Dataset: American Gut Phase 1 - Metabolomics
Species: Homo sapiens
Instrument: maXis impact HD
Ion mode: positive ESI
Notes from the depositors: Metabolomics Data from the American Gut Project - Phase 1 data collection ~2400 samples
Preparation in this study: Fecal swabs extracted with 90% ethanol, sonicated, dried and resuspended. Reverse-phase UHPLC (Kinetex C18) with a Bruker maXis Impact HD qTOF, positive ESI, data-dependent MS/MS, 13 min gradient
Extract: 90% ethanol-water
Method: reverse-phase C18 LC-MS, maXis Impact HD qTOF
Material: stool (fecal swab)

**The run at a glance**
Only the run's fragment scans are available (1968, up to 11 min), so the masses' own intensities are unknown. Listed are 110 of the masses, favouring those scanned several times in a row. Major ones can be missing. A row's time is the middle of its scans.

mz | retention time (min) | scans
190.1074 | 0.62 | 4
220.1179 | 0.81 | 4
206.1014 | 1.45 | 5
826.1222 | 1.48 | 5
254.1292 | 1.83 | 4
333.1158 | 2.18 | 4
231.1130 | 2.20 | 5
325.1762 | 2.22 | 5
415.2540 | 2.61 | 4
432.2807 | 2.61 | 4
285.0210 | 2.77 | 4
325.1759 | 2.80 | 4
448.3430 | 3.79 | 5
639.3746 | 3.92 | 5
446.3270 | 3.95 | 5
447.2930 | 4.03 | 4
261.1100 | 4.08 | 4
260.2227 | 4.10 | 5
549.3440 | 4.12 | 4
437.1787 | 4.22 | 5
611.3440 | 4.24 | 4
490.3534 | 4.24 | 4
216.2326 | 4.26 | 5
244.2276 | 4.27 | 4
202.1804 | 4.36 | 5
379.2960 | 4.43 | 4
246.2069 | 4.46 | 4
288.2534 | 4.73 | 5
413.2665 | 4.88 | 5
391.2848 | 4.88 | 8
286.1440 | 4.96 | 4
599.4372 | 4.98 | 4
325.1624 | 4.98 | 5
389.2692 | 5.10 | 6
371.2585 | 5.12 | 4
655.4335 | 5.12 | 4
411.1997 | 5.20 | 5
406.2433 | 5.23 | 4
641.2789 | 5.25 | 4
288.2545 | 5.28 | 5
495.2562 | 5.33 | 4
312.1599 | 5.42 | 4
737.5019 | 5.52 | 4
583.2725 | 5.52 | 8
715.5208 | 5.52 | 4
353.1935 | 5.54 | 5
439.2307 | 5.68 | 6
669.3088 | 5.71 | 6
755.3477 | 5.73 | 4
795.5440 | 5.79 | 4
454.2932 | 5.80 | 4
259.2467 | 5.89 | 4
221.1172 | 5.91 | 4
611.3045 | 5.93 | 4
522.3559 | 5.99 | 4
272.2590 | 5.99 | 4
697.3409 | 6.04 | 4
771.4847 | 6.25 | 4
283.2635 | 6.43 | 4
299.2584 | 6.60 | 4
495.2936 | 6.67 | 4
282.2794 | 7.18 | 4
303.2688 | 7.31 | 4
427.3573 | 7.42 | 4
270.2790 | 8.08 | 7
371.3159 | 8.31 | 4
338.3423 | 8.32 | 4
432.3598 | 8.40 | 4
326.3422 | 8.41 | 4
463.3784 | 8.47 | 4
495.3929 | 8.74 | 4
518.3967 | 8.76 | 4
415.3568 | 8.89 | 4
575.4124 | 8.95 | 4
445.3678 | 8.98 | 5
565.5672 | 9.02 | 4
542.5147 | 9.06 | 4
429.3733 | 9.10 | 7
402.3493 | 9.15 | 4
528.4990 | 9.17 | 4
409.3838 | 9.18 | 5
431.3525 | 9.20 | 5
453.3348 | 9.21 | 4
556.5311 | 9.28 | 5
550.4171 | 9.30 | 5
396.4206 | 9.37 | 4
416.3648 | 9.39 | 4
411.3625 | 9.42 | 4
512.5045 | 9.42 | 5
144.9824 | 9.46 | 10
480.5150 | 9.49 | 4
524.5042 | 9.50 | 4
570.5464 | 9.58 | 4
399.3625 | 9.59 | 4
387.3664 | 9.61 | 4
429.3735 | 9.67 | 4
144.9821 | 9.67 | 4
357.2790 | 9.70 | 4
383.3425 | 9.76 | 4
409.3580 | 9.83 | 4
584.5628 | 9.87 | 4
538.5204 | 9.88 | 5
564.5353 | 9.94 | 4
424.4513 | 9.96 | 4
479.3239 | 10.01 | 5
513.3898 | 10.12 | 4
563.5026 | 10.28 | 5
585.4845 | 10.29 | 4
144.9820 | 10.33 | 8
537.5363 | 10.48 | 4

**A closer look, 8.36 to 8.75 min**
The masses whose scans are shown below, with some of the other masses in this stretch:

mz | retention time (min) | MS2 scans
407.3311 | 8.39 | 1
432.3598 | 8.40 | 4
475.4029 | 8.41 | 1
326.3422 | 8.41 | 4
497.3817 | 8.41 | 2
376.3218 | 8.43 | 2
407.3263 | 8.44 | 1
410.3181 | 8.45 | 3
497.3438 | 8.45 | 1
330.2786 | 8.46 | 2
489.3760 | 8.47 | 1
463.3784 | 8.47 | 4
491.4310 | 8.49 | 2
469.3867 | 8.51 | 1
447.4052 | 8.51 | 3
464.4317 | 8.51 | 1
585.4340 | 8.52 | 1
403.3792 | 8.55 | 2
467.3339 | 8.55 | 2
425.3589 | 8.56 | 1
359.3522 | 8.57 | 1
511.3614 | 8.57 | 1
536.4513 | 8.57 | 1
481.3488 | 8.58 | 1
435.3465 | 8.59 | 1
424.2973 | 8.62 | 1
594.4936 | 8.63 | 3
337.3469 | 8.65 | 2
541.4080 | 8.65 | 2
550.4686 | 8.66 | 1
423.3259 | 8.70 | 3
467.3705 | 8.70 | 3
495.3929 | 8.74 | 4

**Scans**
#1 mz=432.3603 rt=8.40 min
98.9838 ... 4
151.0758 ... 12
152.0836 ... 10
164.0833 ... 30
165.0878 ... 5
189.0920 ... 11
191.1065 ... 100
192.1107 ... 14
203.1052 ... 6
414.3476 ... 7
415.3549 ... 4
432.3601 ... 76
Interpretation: Candidate ion formulas, none certain: C24H51NO3P+ 0.32. By mass alone: 151.0758 C9H11O2+.

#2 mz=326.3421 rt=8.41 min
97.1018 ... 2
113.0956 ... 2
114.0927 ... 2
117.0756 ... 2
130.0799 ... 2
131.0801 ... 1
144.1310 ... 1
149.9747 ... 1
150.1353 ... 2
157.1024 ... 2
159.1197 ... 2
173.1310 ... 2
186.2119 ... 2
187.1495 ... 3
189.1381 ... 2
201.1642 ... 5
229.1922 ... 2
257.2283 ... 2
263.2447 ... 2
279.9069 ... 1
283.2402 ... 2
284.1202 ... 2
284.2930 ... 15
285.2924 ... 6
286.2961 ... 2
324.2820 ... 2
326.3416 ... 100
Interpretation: Best ion formula, uncertain: C21H44NO+. A better scan would help confirm this.

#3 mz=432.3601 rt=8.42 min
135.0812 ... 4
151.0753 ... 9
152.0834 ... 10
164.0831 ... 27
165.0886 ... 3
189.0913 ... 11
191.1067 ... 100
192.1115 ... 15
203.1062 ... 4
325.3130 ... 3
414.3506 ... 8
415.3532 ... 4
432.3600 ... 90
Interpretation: Candidate ion formulas, none certain: C24H51NO3P+ 0.33. By mass alone: 151.0753 C9H11O2+.

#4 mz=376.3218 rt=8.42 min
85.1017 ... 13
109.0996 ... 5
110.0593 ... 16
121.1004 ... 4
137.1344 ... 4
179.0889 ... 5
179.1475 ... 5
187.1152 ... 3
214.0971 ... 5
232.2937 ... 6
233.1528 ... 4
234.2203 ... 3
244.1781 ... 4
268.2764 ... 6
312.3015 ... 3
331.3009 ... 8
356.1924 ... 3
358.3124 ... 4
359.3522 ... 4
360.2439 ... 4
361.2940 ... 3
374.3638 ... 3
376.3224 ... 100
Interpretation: Best ion formula, uncertain: C24H42NO2+.

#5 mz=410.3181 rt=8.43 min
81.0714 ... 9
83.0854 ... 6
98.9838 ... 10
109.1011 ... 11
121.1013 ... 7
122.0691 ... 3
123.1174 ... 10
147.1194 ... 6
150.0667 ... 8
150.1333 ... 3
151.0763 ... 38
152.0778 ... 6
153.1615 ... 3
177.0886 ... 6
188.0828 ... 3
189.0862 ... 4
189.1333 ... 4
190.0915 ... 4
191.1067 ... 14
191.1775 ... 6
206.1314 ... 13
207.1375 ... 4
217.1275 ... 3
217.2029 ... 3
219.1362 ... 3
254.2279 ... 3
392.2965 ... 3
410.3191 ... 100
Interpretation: By mass alone: 121.1013 C9H13+, 109.1011 C8H13+, 83.0854 C6H11+.

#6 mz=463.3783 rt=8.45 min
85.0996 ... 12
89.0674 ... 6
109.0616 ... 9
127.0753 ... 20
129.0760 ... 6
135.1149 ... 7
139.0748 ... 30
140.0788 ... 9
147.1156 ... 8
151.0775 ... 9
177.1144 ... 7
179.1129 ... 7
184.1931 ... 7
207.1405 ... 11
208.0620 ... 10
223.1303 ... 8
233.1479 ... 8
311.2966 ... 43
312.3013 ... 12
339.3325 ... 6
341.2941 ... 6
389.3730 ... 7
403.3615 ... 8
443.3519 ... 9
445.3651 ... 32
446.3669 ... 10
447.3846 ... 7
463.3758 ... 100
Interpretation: Best ion formula, uncertain: C29H51O4+.

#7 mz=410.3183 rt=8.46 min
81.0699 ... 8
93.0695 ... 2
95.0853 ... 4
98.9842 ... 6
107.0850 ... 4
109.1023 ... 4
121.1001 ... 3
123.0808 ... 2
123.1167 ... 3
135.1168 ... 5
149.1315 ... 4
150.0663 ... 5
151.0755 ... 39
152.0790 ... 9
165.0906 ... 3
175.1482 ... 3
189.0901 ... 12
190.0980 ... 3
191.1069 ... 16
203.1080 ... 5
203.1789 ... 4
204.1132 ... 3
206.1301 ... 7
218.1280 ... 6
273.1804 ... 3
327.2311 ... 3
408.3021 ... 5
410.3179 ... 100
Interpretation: By mass alone: 151.0755 C9H11O2+, 135.1168 C10H15+, 123.1167 C9H15+, 123.0808 C8H11O+, 95.0853 C7H11+, 93.0695 C7H9+, 81.0699 C6H9+.

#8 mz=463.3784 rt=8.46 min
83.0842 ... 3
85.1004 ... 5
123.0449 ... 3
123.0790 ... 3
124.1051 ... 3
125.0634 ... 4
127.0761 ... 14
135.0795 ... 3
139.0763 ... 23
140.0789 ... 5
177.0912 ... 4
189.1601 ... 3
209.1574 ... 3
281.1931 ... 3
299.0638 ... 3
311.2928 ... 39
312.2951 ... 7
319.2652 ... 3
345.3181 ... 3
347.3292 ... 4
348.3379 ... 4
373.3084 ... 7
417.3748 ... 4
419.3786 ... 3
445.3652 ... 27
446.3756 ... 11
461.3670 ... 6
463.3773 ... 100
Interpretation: Best ion formula, uncertain: C29H51O4+.

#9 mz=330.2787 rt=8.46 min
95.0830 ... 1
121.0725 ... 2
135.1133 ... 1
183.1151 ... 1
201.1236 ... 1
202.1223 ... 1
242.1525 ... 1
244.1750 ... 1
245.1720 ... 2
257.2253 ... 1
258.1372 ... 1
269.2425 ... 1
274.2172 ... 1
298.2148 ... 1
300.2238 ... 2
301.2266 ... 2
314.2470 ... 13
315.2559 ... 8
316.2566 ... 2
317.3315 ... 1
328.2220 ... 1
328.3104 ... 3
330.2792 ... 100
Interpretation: Candidate ion formulas, none certain: C22H36NO+ 0.29.

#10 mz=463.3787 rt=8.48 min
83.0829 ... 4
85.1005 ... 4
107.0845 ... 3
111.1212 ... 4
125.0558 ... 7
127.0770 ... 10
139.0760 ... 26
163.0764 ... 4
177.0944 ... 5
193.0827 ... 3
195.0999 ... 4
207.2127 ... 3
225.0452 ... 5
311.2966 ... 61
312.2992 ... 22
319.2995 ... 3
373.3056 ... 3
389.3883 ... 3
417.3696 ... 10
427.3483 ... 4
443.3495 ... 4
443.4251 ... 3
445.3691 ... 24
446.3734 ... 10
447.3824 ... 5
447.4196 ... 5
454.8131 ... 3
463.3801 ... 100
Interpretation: Best ion formula, uncertain: C29H51O4+.

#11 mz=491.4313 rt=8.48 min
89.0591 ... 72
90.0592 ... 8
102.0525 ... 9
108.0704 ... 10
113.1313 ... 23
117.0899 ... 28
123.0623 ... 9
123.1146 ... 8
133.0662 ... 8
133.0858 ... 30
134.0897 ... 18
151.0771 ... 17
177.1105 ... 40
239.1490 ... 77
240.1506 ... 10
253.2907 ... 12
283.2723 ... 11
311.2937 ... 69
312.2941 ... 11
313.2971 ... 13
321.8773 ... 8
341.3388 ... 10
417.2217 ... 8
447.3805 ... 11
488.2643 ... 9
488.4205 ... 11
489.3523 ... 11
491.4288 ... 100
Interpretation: C28H59O6+; most likely C28H58O6 as [M+H]+. No structure assigned.

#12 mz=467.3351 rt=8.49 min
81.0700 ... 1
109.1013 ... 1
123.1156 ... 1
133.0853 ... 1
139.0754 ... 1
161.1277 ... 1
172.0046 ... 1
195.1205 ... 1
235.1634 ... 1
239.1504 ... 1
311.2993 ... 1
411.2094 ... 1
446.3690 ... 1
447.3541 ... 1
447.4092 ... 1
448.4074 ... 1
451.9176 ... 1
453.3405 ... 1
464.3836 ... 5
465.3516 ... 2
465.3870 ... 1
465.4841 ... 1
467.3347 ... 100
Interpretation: Best ion formula, uncertain: C25H48NaO6+. This ion alone may not settle the call.

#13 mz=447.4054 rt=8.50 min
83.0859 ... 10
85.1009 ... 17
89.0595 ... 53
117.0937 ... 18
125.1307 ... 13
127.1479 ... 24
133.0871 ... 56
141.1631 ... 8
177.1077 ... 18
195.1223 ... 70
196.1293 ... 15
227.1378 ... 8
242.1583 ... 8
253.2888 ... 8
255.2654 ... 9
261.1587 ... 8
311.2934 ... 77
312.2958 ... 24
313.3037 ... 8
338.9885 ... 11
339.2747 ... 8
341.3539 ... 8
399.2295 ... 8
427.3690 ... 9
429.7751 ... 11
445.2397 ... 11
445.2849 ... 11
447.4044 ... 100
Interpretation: The ion is C26H55O5+. A better scan would help confirm this.

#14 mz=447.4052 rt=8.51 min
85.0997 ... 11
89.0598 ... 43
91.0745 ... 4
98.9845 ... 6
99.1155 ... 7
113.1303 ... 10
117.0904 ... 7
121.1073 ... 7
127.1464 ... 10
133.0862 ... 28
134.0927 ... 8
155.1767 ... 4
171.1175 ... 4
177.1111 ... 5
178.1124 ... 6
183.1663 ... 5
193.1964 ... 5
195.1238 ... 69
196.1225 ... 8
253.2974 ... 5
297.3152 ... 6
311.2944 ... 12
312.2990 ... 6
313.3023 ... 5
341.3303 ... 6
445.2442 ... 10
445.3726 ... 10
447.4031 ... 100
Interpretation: Best ion formula, uncertain: C26H55O5+. A better scan would help confirm this.

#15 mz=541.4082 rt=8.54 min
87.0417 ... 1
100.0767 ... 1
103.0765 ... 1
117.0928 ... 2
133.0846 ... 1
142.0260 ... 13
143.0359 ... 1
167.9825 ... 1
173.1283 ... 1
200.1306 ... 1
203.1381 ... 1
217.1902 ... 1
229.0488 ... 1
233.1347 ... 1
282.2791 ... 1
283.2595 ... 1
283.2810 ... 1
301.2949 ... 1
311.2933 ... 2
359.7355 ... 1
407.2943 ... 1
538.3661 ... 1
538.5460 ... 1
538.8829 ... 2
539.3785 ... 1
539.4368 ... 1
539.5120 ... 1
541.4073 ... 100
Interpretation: Best ion formula, uncertain: C29H58NaO7+. This ion alone may not settle the call.
Fragment ions:
- 142.0260 C6H6O4+•
- 541.4073 precursor

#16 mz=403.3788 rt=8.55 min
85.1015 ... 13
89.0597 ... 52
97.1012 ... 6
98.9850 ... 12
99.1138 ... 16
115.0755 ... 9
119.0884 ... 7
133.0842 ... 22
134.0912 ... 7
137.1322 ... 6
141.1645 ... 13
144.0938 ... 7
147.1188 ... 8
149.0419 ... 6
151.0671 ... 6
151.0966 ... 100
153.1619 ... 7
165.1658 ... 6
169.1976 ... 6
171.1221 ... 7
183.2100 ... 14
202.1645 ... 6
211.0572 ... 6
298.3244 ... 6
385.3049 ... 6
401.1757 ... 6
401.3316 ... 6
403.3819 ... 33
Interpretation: C24H51O4+; most likely C24H50O4 as [M+H]+. No structure assigned. Class: Organooxygen compounds.
Ranked candidates for C24H50O4 [M+H]+:
- 2-[2-(2-octadecoxyethoxy)ethoxy]ethanol, CCCCCCCCCCCCCCCCCCOCCOCCOCCO (0.43)
- other (0.57)
Fragment ions:
- 85.1015 C6H13+
- 97.1012 C7H13+
- 115.0755 C6H11O2+
- 137.1322 C10H17+
- 141.1645 C10H21+
- 151.0966 C6H15O4+
- 183.2100 C13H27+
- 403.3819 precursor

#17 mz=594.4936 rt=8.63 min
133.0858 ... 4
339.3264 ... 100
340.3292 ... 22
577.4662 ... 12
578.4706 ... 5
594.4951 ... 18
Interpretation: C32H68NO8+; most likely C32H64O8 as [M+NH4]+. No structure assigned. Some main peaks are unassigned, so the spectrum may be mixed.

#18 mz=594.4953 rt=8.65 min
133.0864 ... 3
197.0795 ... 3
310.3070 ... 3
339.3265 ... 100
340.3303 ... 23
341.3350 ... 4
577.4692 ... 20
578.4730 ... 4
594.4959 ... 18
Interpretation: C32H68NO8+; most likely C32H64O8 as [M+NH4]+. No structure assigned. Some main peaks are unassigned, so the spectrum may be mixed.

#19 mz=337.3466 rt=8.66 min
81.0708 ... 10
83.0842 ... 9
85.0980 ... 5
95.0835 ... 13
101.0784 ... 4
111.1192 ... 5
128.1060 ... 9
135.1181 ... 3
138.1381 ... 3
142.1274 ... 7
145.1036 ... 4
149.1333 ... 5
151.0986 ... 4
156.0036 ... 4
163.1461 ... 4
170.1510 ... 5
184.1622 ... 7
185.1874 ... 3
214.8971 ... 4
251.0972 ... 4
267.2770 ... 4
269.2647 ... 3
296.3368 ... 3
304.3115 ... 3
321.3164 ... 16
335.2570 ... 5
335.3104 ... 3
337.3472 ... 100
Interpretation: Best ion formula, uncertain: C23H45O+.

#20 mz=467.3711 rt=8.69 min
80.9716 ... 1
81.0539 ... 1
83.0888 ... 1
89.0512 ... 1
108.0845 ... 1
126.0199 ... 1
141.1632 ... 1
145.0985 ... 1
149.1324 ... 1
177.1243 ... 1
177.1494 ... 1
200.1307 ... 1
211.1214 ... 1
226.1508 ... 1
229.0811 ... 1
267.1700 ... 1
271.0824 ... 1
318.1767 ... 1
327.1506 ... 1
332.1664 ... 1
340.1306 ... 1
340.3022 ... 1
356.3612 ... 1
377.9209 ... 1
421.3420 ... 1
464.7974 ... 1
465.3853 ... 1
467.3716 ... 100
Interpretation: Best ion formula, uncertain: C26H52NaO5+. This ion alone may not settle the call.

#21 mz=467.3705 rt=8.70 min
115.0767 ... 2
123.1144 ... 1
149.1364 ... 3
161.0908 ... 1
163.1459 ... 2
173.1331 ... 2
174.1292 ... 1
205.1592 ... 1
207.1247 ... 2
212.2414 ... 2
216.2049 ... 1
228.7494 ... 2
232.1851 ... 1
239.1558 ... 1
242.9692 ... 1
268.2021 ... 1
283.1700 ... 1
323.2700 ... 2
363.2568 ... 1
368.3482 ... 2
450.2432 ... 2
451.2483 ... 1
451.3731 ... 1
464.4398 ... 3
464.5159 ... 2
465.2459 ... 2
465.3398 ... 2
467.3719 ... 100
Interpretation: Best ion formula, uncertain: C26H52NaO5+. This ion alone may not settle the call.

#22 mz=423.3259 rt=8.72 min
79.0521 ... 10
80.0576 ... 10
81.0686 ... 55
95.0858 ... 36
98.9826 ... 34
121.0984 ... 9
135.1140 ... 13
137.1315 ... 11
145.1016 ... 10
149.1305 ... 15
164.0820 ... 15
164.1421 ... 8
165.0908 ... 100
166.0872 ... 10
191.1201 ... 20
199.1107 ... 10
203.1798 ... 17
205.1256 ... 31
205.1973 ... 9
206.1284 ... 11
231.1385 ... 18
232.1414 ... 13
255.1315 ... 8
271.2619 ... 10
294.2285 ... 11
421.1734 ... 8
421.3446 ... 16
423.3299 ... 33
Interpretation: The ion is C29H43O2+.

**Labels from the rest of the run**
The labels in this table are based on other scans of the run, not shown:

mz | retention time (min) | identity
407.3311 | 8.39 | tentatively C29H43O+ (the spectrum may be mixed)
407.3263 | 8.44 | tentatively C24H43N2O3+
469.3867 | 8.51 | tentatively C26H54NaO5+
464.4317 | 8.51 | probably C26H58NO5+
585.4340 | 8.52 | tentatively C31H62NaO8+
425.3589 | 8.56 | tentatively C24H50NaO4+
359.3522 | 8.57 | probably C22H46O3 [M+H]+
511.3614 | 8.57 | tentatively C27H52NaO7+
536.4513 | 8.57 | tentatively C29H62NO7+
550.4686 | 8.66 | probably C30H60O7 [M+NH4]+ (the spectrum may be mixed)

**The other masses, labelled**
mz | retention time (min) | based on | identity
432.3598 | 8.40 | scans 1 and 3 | unknown
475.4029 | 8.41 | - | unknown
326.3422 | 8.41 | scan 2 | tentatively C21H44NO+
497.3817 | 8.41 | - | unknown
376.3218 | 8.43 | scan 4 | tentatively C24H42NO2+
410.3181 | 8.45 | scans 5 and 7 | unknown
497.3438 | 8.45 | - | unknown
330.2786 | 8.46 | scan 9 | unknown
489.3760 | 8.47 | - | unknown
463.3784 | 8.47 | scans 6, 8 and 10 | tentatively C29H51O4+
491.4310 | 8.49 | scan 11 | probably C28H58O6 [M+H]+
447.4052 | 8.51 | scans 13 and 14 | probably C26H55O5+
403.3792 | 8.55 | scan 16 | probably C24H50O4 [M+H]+
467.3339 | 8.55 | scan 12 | tentatively C25H48NaO6+
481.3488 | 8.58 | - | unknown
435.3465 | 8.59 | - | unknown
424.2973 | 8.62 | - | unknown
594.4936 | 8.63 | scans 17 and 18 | probably C32H64O8 [M+NH4]+ (the spectrum may be mixed)
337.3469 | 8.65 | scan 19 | tentatively C23H45O+
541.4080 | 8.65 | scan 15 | tentatively C29H58NaO7+
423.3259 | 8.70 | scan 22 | probably C29H43O2+
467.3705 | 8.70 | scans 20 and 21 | tentatively C26H52NaO5+
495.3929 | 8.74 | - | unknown